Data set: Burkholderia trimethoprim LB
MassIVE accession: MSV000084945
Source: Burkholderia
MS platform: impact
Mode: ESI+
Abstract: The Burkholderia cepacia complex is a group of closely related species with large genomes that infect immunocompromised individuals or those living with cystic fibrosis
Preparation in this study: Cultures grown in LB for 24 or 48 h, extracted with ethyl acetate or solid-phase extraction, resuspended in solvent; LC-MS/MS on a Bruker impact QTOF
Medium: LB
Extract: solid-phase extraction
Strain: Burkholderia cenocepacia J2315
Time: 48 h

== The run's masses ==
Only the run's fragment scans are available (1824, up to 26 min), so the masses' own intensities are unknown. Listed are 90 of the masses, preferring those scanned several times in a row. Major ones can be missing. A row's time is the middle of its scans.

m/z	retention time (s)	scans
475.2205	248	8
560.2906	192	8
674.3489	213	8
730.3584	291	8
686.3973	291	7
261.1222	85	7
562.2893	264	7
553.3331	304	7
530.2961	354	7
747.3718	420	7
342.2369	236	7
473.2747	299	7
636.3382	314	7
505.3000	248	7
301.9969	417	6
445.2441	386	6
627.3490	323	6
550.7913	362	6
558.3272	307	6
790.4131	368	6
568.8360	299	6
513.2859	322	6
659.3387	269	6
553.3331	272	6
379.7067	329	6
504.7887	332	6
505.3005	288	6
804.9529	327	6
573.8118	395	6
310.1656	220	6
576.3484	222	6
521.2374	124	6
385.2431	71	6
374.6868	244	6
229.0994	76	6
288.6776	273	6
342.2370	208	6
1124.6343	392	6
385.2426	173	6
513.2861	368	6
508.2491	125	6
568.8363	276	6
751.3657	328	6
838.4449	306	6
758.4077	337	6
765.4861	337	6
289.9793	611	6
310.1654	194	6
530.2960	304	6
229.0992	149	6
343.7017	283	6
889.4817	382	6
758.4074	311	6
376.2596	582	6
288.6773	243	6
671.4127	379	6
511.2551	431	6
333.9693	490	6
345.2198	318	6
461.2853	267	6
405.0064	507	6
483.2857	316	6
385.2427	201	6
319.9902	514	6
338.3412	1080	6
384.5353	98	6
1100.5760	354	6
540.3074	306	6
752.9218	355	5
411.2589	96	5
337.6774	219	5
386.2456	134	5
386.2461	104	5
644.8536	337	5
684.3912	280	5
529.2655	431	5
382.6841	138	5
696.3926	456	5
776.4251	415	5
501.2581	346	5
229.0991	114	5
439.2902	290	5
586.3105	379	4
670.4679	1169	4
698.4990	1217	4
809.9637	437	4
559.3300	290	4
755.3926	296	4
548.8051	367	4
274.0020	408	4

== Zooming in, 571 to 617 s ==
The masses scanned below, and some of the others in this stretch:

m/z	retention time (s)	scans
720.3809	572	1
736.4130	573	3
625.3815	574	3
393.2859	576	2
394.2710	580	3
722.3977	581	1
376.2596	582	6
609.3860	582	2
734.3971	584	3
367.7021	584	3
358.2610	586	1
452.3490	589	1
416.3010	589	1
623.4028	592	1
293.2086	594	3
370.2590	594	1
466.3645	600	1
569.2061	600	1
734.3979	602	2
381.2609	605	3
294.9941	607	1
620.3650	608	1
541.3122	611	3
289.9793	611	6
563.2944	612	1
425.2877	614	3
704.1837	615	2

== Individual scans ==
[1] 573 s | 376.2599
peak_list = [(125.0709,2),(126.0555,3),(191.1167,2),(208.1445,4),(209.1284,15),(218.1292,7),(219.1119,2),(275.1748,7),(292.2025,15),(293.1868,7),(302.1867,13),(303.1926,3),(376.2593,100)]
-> [M+H]+ of C21H33N3O3, probably CC(C)(C)C(=O)Nc1cc(NC(=O)C(C)(C)C)cc(NC(=O)C(C)(C)C)c1. Likely class: Benzene and substituted derivatives.
Peak formulas, by exact mass:
125.0709 = C6H9N2O+
126.0555 = C6H8NO2+
191.1167 = C11H15N2O+
208.1445 = C11H18N3O+
209.1284 = C11H17N2O2+
218.1292 = C12H16N3O+
219.1119 = C12H15N2O2+
275.1748 = C16H23N2O2+ (piece *c1cc(NC(=O)C(C)(C)C)cc(NC(=O)C(C)(C)C)c1)
302.1867 = C17H24N3O2+ (loss of C4H10O)
376.2593 = precursor
Candidates for C21H33N3O3 [M+H]+, with the chance of each:
CC(C)(C)C(=O)Nc1cc(NC(=O)C(C)(C)C)cc(NC(=O)C(C)(C)C)c1, p=71%
not listed, p=29%

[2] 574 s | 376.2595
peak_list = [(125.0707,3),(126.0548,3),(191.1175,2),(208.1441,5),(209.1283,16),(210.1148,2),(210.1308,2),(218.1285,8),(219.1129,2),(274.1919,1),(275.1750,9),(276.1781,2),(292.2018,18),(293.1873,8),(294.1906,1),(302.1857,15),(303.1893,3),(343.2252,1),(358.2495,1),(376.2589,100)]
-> [M+H]+ of C21H33N3O3, probably CC(C)(C)C(=O)Nc1cc(NC(=O)C(C)(C)C)cc(NC(=O)C(C)(C)C)c1. Likely class: Benzene and substituted derivatives.
Peak formulas, by exact mass:
125.0707 = C6H9N2O+
126.0548 = C6H8NO2+
191.1175 = C11H15N2O+
208.1441 = C11H18N3O+
209.1283 = C11H17N2O2+
218.1285 = C12H16N3O+
219.1129 = C12H15N2O2+
274.1919 = C16H24N3O+
275.1750 = C16H23N2O2+ (piece *c1cc(NC(=O)C(C)(C)C)cc(NC(=O)C(C)(C)C)c1)
292.2018 = C16H26N3O2+ (piece *Nc1cc(NC(=O)C(C)(C)C)cc(NC(=O)C(C)(C)C)c1)
302.1857 = C17H24N3O2+ (loss of C4H10O)
376.2589 = precursor
Candidates for C21H33N3O3 [M+H]+, with the chance of each:
CC(C)(C)C(=O)Nc1cc(NC(=O)C(C)(C)C)cc(NC(=O)C(C)(C)C)c1, p=71%
not listed, p=29%

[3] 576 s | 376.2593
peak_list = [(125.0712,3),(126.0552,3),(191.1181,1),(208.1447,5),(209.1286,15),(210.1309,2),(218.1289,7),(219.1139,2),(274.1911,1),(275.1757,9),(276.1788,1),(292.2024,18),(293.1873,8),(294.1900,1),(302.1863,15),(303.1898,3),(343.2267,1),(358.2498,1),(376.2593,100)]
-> [M+H]+ of C21H33N3O3, probably CC(C)(C)C(=O)Nc1cc(NC(=O)C(C)(C)C)cc(NC(=O)C(C)(C)C)c1. Likely class: Benzene and substituted derivatives.
Peak formulas, by exact mass:
125.0712 = C6H9N2O+
126.0552 = C6H8NO2+
191.1181 = C11H15N2O+
208.1447 = C11H18N3O+
209.1286 = C11H17N2O2+
218.1289 = C12H16N3O+
219.1139 = C12H15N2O2+
274.1911 = C16H24N3O+
275.1757 = C16H23N2O2+ (piece *c1cc(NC(=O)C(C)(C)C)cc(NC(=O)C(C)(C)C)c1)
302.1863 = C17H24N3O2+ (loss of C4H10O)
358.2498 = C21H32N3O2+ (loss of H2O)
376.2593 = precursor
Candidates for C21H33N3O3 [M+H]+, with the chance of each:
CC(C)(C)C(=O)Nc1cc(NC(=O)C(C)(C)C)cc(NC(=O)C(C)(C)C)c1, p=71%
not listed, p=29%

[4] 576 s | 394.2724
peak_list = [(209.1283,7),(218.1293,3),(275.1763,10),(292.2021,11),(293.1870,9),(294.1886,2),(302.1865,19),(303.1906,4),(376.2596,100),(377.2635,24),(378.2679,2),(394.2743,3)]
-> Ion C21H36N3O4+, likely [M+H]+ of C21H35N3O4; structure open.
Peak formulas, by exact mass:
209.1283 = C11H17N2O2+
275.1763 = C16H23N2O2+
292.2021 = C16H26N3O2+
293.1870 = C16H25N2O3+
376.2596 = C21H34N3O3+ (loss of H2O)
394.2743 = precursor
Candidates for C21H35N3O4 [M+H]+, with the chance of each:
CC(C)(C)C(=O)NCC1OC(Cc2cc(CN3CCCCC3)on2)CCC1O (in silico), p=10%
not listed, p=90%

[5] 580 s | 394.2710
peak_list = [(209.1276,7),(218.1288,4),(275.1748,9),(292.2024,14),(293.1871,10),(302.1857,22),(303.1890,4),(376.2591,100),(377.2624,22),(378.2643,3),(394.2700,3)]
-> Ion C21H36N3O4+, likely [M+H]+ of C21H35N3O4; structure open.
Peak formulas, by exact mass:
209.1276 = C11H17N2O2+
218.1288 = C12H16N3O+
275.1748 = C16H23N2O2+
292.2024 = C16H26N3O2+
293.1871 = C16H25N2O3+
376.2591 = C21H34N3O3+ (loss of H2O)
394.2700 = precursor
Candidates for C21H35N3O4 [M+H]+, with the chance of each:
CC(C)(C)C(=O)NCC1OC(Cc2cc(CN3CCCCC3)on2)CCC1O (in silico), p=10%
not listed, p=90%

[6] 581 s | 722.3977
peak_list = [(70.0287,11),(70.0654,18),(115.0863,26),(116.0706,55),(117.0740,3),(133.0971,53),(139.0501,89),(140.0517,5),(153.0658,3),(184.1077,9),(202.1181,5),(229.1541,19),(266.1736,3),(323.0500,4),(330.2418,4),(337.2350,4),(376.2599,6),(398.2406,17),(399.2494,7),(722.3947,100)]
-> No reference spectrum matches. No formula scored well. Low-mass fragments fit 116.0706 C5H10NO2+, 115.0863 C5H11N2O+, 70.0654 C4H8N+, 70.0287 C3H4NO+. Possible markers: 70.0654 (proline immonium).

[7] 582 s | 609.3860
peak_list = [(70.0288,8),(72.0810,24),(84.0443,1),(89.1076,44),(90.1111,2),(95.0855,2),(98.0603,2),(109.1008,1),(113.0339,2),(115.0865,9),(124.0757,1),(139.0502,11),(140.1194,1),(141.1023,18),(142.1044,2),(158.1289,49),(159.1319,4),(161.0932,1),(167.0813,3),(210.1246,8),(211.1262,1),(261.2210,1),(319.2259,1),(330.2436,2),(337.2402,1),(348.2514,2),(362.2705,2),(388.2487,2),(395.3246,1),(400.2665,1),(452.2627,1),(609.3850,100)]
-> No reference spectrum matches. No formula scored well. Low-mass fragments fit 115.0865 C5H11N2O+, 89.1076 C4H13N2+, 72.0810 C4H10N+, 70.0288 C3H4NO+.

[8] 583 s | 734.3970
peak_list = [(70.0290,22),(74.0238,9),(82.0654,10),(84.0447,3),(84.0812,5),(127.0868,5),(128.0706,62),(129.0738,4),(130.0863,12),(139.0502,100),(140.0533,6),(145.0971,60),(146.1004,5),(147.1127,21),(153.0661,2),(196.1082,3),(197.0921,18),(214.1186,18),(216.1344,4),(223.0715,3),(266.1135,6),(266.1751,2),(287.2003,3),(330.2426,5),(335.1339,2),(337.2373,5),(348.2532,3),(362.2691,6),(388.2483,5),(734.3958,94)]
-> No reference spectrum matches. No formula scored well. Low-mass fragments fit 84.0812 C5H10N+, 82.0654 C5H8N+, 74.0238 C2H4NO2+, 70.0290 C3H4NO+.

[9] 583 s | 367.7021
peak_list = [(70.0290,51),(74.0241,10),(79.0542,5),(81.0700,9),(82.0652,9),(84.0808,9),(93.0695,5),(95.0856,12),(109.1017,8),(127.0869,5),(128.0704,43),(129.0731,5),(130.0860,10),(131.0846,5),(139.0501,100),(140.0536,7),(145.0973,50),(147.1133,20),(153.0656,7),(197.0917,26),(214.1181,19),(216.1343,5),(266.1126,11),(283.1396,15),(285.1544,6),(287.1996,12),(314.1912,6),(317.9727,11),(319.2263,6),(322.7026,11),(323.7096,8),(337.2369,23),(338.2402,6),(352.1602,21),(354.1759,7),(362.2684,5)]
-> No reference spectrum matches. No formula scored well. Low-mass fragments fit 109.1017 C8H13+, 84.0808 C5H10N+, 74.0241 C2H4NO2+, 70.0290 C3H4NO+.

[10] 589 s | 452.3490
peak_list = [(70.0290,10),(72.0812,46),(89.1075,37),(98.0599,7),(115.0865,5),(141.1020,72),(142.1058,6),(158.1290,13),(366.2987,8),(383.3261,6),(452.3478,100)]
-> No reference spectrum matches. Ranked ion formulas (unconfirmed): C25H46N3O4+, score 0.10. Low-mass fragments fit 115.0865 C5H11N2O+, 89.1075 C4H13N2+, 72.0812 C4H10N+, 70.0290 C3H4NO+.

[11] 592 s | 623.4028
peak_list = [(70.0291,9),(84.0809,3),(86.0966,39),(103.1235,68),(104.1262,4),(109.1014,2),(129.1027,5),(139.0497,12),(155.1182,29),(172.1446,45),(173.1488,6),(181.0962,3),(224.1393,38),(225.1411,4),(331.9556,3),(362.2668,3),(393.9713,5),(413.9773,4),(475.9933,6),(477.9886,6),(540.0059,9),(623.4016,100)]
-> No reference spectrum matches. No formula scored well. Low-mass fragments fit 103.1235 C5H15N2+, 86.0966 C5H12N+, 84.0809 C5H10N+, 70.0291 C3H4NO+. Possible markers: 86.0966 (leucine or isoleucine immonium).

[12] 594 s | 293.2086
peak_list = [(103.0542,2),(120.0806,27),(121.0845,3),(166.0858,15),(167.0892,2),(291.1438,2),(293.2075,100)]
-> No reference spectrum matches. No formula scored well.

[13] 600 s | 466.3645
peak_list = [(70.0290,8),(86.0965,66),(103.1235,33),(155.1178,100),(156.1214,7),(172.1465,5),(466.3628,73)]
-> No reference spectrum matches. No formula scored well. Low-mass fragments fit 103.1235 C5H15N2+, 86.0965 C5H12N+, 70.0290 C3H4NO+. Possible markers: 86.0965 (leucine or isoleucine immonium).

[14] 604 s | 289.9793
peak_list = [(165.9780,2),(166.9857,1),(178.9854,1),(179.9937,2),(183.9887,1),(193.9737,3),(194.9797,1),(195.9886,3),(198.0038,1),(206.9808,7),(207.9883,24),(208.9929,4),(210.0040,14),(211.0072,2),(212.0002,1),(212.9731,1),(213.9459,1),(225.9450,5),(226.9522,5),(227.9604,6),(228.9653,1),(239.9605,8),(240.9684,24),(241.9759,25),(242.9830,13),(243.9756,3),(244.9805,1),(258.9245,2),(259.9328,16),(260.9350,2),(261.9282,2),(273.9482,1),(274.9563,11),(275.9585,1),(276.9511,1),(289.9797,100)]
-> Likely inorganic or metal-containing ion.

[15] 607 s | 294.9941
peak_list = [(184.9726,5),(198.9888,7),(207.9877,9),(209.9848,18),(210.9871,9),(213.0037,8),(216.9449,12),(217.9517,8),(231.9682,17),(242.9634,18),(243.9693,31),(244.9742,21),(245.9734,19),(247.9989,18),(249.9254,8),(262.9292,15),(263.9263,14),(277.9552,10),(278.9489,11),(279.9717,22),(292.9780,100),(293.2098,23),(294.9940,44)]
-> Likely inorganic or metal-containing ion.

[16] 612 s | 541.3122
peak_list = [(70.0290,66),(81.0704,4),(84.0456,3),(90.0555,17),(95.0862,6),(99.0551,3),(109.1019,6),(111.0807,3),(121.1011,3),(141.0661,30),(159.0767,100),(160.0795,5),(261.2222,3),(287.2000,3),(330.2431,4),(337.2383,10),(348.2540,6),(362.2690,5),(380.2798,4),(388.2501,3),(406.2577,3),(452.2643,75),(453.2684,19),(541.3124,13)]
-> Ion formula probably C27H45N2O9+.
Peak formulas, by exact mass:
70.0290 = C3H4NO+
81.0704 = C6H9+
90.0555 = C3H8NO2+
95.0862 = C7H11+
109.1019 = C8H13+
141.0661 = C6H9N2O2+
159.0767 = C6H11N2O3+
330.2431 = C21H32NO2+
337.2383 = C20H33O4+
348.2540 = C21H34NO3+
362.2690 = C22H36NO3+
380.2798 = C22H38NO4+
452.2643 = C24H38NO7+ (loss of C3H7NO2)
541.3124 = precursor

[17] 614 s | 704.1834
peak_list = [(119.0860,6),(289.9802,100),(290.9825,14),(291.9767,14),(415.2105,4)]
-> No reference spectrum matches. Ranked ion formulas (unconfirmed): C32H34NO17+, score 0.24. Low-mass fragments fit 119.0860 C9H11+.

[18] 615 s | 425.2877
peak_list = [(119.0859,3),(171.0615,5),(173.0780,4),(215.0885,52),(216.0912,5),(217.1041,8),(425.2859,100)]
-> Ion C22H42NaO6+, likely [M+Na]+ of C22H42O6; structure open.
Peak formulas, by exact mass:
119.0859 = C9H11+
171.0615 = C6H12NaO4+
173.0780 = C6H14NaO4+
215.0885 = C8H16NaO5+
217.1041 = C8H18NaO5+
425.2859 = precursor

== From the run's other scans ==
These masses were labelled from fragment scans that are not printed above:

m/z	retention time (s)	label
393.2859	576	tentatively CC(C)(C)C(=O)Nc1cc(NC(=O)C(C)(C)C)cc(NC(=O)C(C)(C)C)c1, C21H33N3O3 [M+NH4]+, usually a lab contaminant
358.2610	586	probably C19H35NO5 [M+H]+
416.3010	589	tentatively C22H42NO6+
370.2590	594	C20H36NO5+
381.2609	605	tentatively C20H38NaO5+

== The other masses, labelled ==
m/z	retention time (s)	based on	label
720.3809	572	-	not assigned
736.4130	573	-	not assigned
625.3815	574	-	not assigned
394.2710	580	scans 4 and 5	probably C21H35N3O4 [M+H]+
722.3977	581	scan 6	not assigned
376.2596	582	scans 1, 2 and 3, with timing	likely CC(C)(C)C(=O)Nc1cc(NC(=O)C(C)(C)C)cc(NC(=O)C(C)(C)C)c1, C21H33N3O3 [M+H]+, usually a lab contaminant, though it may just be [M+H-H2O]+ of the molecule that gives 394.2710 (C21H35N3O4)
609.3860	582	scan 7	not assigned
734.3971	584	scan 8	not assigned
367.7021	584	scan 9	not assigned
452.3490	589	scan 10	not assigned
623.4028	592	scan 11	not assigned
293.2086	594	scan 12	not assigned
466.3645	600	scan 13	not assigned
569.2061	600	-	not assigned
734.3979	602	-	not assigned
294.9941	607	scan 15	probably an inorganic or metal-containing ion
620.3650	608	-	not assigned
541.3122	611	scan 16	tentatively C27H45N2O9+
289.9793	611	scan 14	probably an inorganic or metal-containing ion
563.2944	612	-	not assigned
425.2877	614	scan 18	probably C22H42O6 [M+Na]+
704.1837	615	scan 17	not assigned